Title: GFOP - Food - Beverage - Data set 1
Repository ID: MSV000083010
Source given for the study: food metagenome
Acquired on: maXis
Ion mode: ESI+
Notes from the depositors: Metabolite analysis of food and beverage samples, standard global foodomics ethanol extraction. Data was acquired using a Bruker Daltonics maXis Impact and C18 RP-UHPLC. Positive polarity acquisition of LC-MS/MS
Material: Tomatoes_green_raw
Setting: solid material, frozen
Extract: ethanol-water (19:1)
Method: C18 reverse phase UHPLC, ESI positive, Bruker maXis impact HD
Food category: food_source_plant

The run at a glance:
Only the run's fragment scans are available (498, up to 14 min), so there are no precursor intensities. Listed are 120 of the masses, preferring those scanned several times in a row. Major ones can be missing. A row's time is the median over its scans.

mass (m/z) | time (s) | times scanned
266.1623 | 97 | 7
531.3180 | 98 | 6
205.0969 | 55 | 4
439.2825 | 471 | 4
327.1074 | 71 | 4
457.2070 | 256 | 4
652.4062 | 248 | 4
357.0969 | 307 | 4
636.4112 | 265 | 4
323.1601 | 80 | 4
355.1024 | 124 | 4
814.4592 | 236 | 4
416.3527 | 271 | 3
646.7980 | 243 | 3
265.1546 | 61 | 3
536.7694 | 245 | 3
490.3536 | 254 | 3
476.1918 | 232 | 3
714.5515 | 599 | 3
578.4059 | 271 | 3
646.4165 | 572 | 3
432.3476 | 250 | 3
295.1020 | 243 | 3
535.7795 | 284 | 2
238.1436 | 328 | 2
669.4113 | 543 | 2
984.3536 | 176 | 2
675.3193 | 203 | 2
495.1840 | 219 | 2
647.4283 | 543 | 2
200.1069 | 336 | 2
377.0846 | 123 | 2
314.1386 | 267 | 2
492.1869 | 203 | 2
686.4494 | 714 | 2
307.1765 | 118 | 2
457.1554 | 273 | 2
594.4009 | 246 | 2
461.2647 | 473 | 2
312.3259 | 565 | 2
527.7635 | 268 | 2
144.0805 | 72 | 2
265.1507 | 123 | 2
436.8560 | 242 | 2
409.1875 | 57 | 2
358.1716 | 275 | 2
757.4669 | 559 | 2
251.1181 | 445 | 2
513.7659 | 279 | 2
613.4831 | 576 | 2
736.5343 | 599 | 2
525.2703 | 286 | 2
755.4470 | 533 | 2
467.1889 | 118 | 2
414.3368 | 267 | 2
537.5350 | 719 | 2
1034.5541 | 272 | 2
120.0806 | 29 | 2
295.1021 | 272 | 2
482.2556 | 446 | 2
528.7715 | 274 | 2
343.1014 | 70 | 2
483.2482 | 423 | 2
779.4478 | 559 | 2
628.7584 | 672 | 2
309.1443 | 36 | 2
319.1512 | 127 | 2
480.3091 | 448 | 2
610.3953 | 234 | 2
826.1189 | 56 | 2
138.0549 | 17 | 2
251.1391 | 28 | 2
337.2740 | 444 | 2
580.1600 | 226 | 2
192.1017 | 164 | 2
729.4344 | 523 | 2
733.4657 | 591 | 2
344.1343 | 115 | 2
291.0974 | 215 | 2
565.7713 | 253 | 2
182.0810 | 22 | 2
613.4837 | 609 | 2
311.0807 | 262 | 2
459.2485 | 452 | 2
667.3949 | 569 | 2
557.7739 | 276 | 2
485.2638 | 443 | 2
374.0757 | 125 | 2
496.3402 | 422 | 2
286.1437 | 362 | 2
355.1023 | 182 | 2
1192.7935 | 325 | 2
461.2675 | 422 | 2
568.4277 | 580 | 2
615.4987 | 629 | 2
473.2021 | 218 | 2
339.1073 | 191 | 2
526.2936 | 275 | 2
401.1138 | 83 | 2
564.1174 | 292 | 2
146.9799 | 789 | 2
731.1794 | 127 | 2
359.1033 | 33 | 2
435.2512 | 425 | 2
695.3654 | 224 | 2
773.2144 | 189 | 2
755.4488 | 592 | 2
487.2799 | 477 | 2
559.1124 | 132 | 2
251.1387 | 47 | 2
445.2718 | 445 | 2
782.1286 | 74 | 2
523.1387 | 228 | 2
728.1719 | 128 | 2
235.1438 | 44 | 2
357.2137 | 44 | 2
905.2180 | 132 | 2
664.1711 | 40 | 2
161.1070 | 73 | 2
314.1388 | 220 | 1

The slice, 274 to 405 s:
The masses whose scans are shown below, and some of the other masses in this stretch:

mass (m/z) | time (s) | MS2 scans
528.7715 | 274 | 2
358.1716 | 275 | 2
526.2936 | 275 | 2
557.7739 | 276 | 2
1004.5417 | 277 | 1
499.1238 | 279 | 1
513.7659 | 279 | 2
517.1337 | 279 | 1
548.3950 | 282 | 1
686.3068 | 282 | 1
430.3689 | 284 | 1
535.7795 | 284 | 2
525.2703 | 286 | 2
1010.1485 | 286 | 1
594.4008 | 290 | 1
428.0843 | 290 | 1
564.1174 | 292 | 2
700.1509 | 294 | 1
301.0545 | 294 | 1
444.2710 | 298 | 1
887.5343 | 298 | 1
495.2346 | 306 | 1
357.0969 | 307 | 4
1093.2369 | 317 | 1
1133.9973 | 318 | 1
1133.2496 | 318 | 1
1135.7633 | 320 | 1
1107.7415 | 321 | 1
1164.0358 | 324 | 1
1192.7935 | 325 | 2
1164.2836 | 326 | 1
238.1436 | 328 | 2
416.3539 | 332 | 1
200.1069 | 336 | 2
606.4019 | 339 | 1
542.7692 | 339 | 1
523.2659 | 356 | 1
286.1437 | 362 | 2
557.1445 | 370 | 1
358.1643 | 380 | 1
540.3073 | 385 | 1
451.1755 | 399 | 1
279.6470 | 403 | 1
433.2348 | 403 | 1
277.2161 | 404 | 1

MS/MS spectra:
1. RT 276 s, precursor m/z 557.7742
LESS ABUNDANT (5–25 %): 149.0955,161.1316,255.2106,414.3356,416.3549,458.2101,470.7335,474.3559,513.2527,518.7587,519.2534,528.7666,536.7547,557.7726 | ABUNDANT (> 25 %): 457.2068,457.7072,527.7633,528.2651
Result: Mass differences fit CH2O to 527.7633. Fragments with one fitting formula: 161.1316 C12H17+. No formula scored well. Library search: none.

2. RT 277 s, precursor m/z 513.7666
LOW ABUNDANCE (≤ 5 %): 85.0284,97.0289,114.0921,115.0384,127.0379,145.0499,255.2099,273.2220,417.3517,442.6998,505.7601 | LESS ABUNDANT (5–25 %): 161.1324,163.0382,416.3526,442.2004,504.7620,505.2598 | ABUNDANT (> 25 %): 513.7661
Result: Fragments with one fitting formula: 161.1324 C12H17+, 115.0384 C5H7O3+, 97.0289 C5H5O2+, 85.0284 C4H5O2+. No formula scored well. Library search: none.

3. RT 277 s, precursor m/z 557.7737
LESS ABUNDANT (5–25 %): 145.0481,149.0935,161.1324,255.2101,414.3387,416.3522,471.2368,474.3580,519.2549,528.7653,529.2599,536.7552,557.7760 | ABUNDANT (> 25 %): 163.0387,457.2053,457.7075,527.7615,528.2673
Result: Mass differences fit CH2O to 527.7615. Fragments with one fitting formula: 161.1324 C12H17+. No formula scored well. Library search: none.

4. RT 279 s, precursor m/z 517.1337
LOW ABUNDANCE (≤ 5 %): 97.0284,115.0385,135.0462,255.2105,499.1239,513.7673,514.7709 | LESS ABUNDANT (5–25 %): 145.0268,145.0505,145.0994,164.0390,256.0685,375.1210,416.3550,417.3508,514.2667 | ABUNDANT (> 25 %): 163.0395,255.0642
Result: Ion C25H25O12+, likely [M+H]+ of C25H24O12; structure open.
Peaks:
- 163.0395 C9H7O3+
- 255.0642 C15H11O4+
- 375.1210 C23H19O5+ (C2H6O7 lost)
Possible structures for C25H24O12 [M+H]+ (probability):
- Isochlorogenic acid A, O=C(C=Cc1ccc(O)c(O)c1)OC1CC(O)(C(=O)O)CC(OC(=O)C=Cc2ccc(O)c(O)c2)C1O, p=13%
- 3,4-di-O-caffeoylquinic acid, O=C(C=Cc1ccc(O)c(O)c1)OC1CC(O)(C(=O)O)CC(O)C1OC(=O)C=Cc1ccc(O)c(O)c1, p=9%
- O=C(C=Cc1ccc(O)c(O)c1)OC1CC(O)(C(=O)O)CC(O)C1OC(=O)C=Cc1cc(O)cc(O)c1, p=7%
- O=C(C=Cc1cc(O)cc(O)c1)OC1CC(O)(C(=O)O)CC(OC(=O)C=Cc2ccc(O)c(O)c2)C1O, p=4%
- O=C(C=Cc1ccc(O)c(O)c1)OC1CCC(OC(=O)C=Cc2ccc(O)c(O)c2)(C(=O)O)C(O)C1O, p=4%
- not listed, p=63%

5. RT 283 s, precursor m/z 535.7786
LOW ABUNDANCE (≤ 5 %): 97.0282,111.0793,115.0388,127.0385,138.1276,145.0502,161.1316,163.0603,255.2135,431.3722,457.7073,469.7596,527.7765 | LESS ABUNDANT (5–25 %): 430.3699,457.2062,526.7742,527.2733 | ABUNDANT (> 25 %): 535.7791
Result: Fragments with one fitting formula: 161.1316 C12H17+, 138.1276 C9H16N+, 115.0388 C5H7O3+. No formula scored well. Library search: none.

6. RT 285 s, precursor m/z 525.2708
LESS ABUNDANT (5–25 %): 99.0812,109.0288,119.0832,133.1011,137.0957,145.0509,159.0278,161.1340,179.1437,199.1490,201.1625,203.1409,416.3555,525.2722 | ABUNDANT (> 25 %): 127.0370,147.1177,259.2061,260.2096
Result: Fragments with one fitting formula: 133.1011 C10H13+, 109.0288 C6H5O2+. No formula scored well. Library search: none.

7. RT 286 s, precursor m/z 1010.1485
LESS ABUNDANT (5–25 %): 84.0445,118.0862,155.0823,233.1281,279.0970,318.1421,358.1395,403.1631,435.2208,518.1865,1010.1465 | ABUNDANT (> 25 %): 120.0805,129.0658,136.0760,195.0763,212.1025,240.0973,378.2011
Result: Fragments with one fitting formula: 136.0760 C8H10NO+, 129.0658 C5H9N2O2+, 120.0805 C8H10N+, 118.0862 C5H12NO2+, 84.0445 C4H6NO+. Commonly read as 136.0760 (tyrosine immonium), 120.0805 (phenylalanine immonium), though other structures fit. No formula scored well. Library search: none.

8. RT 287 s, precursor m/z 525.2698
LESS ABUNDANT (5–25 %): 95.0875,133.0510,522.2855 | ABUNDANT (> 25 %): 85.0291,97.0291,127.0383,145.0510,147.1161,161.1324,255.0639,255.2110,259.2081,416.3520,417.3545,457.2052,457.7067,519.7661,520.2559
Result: Mass differences fit C5H8 to 457.2052. Fragments with one fitting formula: 161.1324 C12H17+, 147.1161 C11H15+, 97.0291 C5H5O2+, 85.0291 C4H5O2+. No formula scored well. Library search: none.

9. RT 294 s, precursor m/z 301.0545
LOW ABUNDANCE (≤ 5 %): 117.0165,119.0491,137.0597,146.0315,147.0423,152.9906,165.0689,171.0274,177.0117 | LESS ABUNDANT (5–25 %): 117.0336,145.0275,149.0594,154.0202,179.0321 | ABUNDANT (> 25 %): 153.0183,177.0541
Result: Tentative formulas, best first: C11H10N4NaO5+ 0.11. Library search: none.

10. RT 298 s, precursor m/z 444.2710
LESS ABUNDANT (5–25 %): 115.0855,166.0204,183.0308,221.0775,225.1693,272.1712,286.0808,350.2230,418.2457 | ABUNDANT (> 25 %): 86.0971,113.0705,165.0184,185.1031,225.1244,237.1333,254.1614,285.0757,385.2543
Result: Fragments with one fitting formula: 113.0705 C5H9N2O+, 86.0971 C5H12N+. Commonly read as 86.0971 (leucine or isoleucine immonium), though other structures fit. No formula scored well. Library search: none.

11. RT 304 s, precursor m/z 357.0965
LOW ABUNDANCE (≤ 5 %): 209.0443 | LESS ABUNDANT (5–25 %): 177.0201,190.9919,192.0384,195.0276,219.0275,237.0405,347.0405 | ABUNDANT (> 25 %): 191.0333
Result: Ion C19H17O7+, likely [M+H]+ of C19H16O7; structure open.
Peaks:
- 191.0333 C10H7O4+ (C9H10O3 lost)
- 195.0276 C9H7O5+ (C10H10O2 lost)
- 209.0443 C10H9O5+ (C9H8O2 lost)
- 219.0275 C11H7O5+ (C8H10O2 lost)

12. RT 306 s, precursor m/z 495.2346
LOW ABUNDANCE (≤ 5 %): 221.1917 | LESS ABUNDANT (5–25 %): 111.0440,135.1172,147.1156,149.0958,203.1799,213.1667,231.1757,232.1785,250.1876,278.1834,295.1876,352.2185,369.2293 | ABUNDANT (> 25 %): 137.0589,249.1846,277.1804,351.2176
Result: Fragments with one fitting formula: 135.1172 C10H15+, 111.0440 C6H7O2+. No formula scored well. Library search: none.

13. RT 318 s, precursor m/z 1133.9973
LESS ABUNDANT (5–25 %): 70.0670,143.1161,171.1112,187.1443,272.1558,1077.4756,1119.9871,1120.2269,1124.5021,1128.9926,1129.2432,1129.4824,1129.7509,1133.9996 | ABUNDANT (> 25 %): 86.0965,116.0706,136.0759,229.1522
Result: Fragments with one fitting formula: 136.0759 C8H10NO+, 116.0706 C5H10NO2+, 86.0965 C5H12N+. Commonly read as 136.0759 (tyrosine immonium), 86.0965 (leucine or isoleucine immonium), though other structures fit. No formula scored well. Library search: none.

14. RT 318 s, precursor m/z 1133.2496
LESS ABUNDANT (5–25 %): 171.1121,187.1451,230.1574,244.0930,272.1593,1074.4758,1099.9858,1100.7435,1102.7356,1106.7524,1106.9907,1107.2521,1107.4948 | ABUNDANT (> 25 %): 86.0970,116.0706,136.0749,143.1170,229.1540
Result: Fragments with one fitting formula: 116.0706 C5H10NO2+, 86.0970 C5H12N+. Commonly read as 86.0970 (leucine or isoleucine immonium), though other structures fit. No formula scored well. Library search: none.

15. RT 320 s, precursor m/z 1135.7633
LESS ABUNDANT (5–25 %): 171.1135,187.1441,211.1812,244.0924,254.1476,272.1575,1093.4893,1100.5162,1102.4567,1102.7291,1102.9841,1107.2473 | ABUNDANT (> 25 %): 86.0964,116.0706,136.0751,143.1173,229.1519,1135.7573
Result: Fragments with one fitting formula: 116.0706 C5H10NO2+, 86.0964 C5H12N+. Commonly read as 86.0964 (leucine or isoleucine immonium), though other structures fit. No formula scored well. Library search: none.

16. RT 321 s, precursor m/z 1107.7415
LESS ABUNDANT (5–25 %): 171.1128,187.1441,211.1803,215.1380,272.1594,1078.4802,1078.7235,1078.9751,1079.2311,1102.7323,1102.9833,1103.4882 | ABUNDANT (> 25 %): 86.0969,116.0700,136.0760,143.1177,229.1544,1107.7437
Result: Fragments with one fitting formula: 143.1177 C7H15N2O+, 136.0760 C8H10NO+, 116.0700 C5H10NO2+, 86.0969 C5H12N+. Commonly read as 136.0760 (tyrosine immonium), 86.0969 (leucine or isoleucine immonium), though other structures fit. No formula scored well. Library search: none.

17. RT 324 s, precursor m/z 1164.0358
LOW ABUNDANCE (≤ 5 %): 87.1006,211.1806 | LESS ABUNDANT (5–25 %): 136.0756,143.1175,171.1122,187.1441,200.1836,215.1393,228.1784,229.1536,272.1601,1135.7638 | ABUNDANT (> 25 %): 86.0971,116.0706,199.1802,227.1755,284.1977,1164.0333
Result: Fragments with one fitting formula: 136.0756 C8H10NO+, 116.0706 C5H10NO2+, 86.0971 C5H12N+. Commonly read as 86.0971 (leucine or isoleucine immonium), though other structures fit. No formula scored well. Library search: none.

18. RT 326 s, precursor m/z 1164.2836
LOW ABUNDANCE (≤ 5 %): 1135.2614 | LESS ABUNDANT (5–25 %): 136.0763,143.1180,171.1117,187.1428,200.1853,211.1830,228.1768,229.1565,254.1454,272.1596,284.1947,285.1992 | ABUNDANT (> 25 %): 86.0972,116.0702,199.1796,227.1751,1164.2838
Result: Fragments with one fitting formula: 143.1180 C7H15N2O+, 136.0763 C8H10NO+, 116.0702 C5H10NO2+. No formula scored well. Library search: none.

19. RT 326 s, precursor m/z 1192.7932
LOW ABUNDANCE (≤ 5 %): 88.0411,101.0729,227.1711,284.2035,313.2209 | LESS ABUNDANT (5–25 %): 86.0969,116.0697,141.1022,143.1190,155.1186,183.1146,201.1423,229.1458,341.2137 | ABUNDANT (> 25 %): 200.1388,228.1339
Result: Fragments with one fitting formula: 141.1022 C7H13N2O+, 116.0697 C5H10NO2+, 86.0969 C5H12N+. No formula scored well. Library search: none.

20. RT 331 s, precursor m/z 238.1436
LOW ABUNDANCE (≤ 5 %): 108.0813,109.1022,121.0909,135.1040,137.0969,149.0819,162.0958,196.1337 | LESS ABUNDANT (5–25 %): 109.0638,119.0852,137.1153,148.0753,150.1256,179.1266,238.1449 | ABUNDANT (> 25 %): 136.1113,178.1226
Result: Ion C13H20NO3+, likely [M+H]+ of C13H19NO3; structure open.
Peaks:
- 109.0638 C7H9O+ (C6H11NO2 lost)
- 119.0852 C9H11+ (C4H9NO3 lost)
- 136.1113 C9H14N+ (C4H6O3 lost)
- 137.0969 C9H13O+ (C4H7NO2 lost)
- 148.0753 C9H10NO+ (C4H10O2 lost)
- 178.1226 C11H16NO+ (C2H4O2 lost)
- 238.1449 precursor

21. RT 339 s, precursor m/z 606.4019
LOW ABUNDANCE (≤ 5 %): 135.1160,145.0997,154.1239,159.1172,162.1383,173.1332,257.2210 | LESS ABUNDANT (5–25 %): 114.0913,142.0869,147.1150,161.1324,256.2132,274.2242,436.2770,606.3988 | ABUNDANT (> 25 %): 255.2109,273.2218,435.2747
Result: Ion formula probably C34H56NO8+. Class: Steroids and steroid derivatives.
Peaks:
- 114.0913 C6H12NO+
- 142.0869 C7H12NO2+
- 159.1172 C12H15+
- 161.1324 C12H17+
- 255.2109 C19H27+
- 273.2218 C19H29O+
- 435.2747 C25H39O6+ (C9H17NO2 lost)
- 606.3988 precursor

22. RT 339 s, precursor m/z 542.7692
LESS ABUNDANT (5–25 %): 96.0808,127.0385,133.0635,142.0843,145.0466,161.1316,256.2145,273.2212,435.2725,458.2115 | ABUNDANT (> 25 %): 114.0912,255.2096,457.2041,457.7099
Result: Fragments with one fitting formula: 161.1316 C12H17+, 114.0912 C6H12NO+, 96.0808 C6H10N+. No formula scored well. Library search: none.

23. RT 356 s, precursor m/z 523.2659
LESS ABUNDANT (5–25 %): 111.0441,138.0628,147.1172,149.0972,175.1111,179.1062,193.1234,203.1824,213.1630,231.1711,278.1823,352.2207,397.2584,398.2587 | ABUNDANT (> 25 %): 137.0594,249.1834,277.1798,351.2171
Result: Fragments with one fitting formula: 147.1172 C11H15+, 111.0441 C6H7O2+. No formula scored well. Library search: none.

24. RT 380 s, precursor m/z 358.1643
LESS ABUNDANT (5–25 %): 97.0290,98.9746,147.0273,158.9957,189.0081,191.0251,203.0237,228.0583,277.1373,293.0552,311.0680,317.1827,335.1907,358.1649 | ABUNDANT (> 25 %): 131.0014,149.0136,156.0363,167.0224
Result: Fragments with one fitting formula: 97.0290 C5H5O2+. No formula scored well. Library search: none.

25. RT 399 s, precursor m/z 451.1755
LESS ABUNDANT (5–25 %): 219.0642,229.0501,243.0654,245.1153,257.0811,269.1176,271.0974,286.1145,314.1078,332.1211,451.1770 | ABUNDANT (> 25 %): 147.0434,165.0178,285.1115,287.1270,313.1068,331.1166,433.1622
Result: Ion formula probably C26H27O7+.
Peaks:
- 147.0434 C9H7O2+
- 165.0178 C8H5O4+
- 219.0642 C12H11O4+
- 229.0501 C13H9O4+
- 243.0654 C14H11O4+
- 257.0811 C15H13O4+ (C11H14O3 lost)
- 269.1176 C17H17O3+ (C9H10O4 lost)
- 271.0974 C16H15O4+ (C10H12O3 lost)
- 285.1115 C17H17O4+ (C9H10O3 lost)
- 287.1270 C17H19O4+ (C9H8O3 lost)
- 313.1068 C18H17O5+ (C8H10O2 lost)
- 331.1166 C18H19O6+ (C8H8O lost)
- 433.1622 C26H25O6+ (H2O lost)
- 451.1770 precursor

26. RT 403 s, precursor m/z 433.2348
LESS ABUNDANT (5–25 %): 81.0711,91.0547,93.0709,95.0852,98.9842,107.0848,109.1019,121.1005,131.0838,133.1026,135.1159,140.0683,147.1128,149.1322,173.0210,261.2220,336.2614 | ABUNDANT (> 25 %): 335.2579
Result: Tentatively the lipid LPA 18:3 (C21H37O7P, [M+H]+).
Peaks:
- 91.0547 C7H7+
- 95.0852 C7H11+
- 98.9842 H4O4P+
- 107.0848 C8H11+
- 109.1019 C8H13+
- 121.1005 C9H13+
- 135.1159 C10H15+
- 149.1322 C11H17+
- 173.0210 C3H10O6P+
- 261.2220 C18H29O+ (C3H9O6P lost)
- 335.2579 C21H35O3+ (H3PO4 lost)

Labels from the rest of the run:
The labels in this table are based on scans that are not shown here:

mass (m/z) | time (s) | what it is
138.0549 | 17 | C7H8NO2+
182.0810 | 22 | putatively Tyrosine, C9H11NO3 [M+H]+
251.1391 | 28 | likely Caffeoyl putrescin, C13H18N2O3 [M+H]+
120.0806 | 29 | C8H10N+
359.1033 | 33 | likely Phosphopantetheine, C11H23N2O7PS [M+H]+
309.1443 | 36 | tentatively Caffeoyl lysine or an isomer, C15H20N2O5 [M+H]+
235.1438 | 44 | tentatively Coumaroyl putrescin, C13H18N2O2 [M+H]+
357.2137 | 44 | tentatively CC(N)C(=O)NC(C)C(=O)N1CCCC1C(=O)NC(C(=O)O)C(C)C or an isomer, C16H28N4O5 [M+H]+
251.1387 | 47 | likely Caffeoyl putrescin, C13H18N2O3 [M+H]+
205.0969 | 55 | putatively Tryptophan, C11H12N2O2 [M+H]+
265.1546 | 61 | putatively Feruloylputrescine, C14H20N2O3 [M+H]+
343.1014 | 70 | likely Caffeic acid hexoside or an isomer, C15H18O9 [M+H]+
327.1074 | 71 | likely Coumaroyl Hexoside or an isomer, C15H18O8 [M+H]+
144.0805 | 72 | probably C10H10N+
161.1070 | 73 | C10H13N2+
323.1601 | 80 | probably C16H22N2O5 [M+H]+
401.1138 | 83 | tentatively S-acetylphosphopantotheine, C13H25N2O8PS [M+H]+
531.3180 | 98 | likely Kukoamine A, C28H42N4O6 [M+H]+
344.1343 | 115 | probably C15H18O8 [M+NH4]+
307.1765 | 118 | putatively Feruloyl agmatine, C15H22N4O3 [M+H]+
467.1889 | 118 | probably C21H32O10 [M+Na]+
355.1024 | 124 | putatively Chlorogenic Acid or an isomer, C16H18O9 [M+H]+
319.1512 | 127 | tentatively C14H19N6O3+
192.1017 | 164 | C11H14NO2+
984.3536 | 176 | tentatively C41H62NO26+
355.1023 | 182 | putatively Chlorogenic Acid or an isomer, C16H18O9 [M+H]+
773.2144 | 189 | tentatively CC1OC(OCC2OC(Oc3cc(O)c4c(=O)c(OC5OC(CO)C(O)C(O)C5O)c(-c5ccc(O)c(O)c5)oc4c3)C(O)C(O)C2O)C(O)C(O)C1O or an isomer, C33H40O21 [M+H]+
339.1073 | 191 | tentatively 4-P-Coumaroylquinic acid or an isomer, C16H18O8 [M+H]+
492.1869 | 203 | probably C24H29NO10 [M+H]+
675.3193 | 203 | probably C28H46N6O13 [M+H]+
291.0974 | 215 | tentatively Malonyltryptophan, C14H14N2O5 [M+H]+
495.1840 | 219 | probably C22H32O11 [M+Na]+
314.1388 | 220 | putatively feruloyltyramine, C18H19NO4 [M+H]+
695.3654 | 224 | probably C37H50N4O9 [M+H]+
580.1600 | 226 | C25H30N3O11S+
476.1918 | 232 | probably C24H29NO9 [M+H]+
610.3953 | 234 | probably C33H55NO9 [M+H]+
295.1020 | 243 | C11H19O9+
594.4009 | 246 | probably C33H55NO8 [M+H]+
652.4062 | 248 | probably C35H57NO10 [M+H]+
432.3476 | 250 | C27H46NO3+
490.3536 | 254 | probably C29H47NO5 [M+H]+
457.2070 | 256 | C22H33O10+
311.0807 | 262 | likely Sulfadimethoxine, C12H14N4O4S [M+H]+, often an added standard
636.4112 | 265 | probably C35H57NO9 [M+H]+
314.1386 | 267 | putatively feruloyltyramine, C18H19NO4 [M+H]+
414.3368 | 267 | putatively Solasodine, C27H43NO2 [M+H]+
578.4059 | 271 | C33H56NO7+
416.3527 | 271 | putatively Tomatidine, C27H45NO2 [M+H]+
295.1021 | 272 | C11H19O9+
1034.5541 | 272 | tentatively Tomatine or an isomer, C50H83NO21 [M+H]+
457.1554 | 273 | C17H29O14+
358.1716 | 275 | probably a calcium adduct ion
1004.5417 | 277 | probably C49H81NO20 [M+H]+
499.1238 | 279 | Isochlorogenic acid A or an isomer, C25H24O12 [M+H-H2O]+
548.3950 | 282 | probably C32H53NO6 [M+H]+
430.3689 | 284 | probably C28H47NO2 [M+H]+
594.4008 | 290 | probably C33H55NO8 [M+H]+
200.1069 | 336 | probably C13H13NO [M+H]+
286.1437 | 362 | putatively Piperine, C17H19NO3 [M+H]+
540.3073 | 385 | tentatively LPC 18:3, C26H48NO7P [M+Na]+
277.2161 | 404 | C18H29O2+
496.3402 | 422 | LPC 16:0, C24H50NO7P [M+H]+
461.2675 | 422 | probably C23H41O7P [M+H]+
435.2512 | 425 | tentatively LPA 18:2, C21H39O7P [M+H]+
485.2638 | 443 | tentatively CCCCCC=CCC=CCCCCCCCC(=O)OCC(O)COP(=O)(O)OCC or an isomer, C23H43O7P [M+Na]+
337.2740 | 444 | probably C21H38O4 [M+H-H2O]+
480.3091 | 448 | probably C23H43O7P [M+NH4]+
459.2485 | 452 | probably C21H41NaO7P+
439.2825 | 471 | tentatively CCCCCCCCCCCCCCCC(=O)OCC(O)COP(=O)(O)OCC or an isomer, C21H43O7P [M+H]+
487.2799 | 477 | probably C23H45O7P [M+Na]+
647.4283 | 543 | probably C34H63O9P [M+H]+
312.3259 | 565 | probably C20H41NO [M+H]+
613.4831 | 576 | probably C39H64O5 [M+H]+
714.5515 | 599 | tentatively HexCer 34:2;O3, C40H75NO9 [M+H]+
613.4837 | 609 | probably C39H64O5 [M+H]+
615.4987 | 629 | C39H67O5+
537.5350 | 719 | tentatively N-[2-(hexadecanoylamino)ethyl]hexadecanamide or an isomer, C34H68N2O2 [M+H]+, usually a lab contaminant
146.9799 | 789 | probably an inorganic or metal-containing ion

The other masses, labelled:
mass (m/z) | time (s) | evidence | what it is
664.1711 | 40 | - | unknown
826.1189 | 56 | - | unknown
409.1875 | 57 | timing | probably [2M+H]+ of the molecule that gives 205.0969 (putatively Tryptophan)
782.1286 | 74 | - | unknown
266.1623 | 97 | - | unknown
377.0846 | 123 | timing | probably [M+Na]+ of the molecule that gives 355.1024 (putatively Chlorogenic Acid or an isomer)
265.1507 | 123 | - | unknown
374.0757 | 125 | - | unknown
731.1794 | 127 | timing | probably [2M+Na]+ of the molecule that gives 355.1024 (putatively Chlorogenic Acid or an isomer)
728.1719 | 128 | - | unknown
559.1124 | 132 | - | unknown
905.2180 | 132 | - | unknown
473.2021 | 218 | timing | probably [M+H]+ of the molecule that gives 495.1840 (C22H32O11)
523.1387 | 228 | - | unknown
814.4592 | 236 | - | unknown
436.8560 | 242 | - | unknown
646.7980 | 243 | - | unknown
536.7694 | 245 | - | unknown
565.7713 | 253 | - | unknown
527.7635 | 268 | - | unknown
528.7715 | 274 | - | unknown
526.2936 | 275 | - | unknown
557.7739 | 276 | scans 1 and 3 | unknown
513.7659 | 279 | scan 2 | unknown
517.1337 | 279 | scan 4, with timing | probably [M+H]+ of the molecule that gives 499.1238 (Isochlorogenic acid A or an isomer)
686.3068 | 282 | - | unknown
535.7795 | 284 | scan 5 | unknown
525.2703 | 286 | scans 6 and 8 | unknown
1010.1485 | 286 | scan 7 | unknown
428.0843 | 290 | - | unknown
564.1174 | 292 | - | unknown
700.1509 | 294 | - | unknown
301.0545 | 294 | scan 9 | unknown
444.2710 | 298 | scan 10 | unknown
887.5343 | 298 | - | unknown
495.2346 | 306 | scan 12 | unknown
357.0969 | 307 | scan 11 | probably C19H16O7 [M+H]+
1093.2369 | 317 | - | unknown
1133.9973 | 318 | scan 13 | unknown
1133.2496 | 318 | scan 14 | unknown
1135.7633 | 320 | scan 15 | unknown
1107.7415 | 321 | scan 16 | unknown
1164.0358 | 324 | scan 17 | unknown
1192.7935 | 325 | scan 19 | unknown
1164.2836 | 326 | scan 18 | unknown
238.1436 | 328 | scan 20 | probably C13H19NO3 [M+H]+
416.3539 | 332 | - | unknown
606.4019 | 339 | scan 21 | tentatively C34H56NO8+
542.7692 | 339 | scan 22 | unknown
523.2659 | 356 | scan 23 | unknown
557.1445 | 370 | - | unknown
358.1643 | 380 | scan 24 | unknown
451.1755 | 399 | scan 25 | tentatively C26H27O7+
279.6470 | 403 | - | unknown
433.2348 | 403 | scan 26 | tentatively LPA 18:3, C21H37O7P [M+H]+
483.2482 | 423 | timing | probably [M+Na]+ of the molecule that gives 461.2675 (C23H41O7P)
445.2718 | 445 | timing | probably [M+H-H2O]+ of the molecule that gives 480.3091 (C23H43O7P)
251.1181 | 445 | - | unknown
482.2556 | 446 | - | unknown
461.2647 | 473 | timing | probably [M+Na]+ of the molecule that gives 439.2825 (tentatively CCCCCCCCCCCCCCCC(=O)OCC(O)COP(=O)(O)OCC or an isomer)
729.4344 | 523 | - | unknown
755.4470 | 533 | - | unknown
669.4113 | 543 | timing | probably [M+Na]+ of the molecule that gives 647.4283 (C34H63O9P)
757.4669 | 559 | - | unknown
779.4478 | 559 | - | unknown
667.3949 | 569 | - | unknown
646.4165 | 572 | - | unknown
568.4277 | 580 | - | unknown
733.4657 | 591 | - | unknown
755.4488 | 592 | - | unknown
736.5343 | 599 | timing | probably [M+Na]+ of the molecule that gives 714.5515 (tentatively HexCer 34:2;O3)
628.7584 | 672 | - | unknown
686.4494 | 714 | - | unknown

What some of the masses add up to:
- At 55 s, 2 masses probably come from one molecule, putatively Tryptophan (C11H12N2O2): 205.0969 [M+H]+ and 409.1875 [2M+H]+.
- At 124 s, 3 masses probably come from one molecule, putatively Chlorogenic Acid or an isomer (C16H18O9): 355.1024 [M+H]+, 377.0846 [M+Na]+ and 731.1794 [2M+Na]+.
- At 219 s, 2 masses probably come from one molecule, C22H32O11: 495.1840 [M+Na]+ and 473.2021 [M+H]+.
- At 279 s, 2 masses probably come from one molecule, Isochlorogenic acid A or an isomer (C25H24O12): 499.1238 [M+H-H2O]+ and 517.1337 [M+H]+.
- At 422 s, 2 masses probably come from one molecule, C23H41O7P: 461.2675 [M+H]+ and 483.2482 [M+Na]+.
- At 448 s, 2 masses probably come from one molecule, C23H43O7P: 480.3091 [M+NH4]+ and 445.2718 [M+H-H2O]+.
- At 471 s, 2 masses probably come from one molecule, tentatively CCCCCCCCCCCCCCCC(=O)OCC(O)COP(=O)(O)OCC or an isomer (C21H43O7P): 439.2825 [M+H]+ and 461.2647 [M+Na]+.
- At 543 s, 2 masses probably come from one molecule, C34H63O9P: 647.4283 [M+H]+ and 669.4113 [M+Na]+.
- At 599 s, 2 masses probably come from one molecule, tentatively HexCer 34:2;O3 (C40H75NO9): 714.5515 [M+H]+ and 736.5343 [M+Na]+.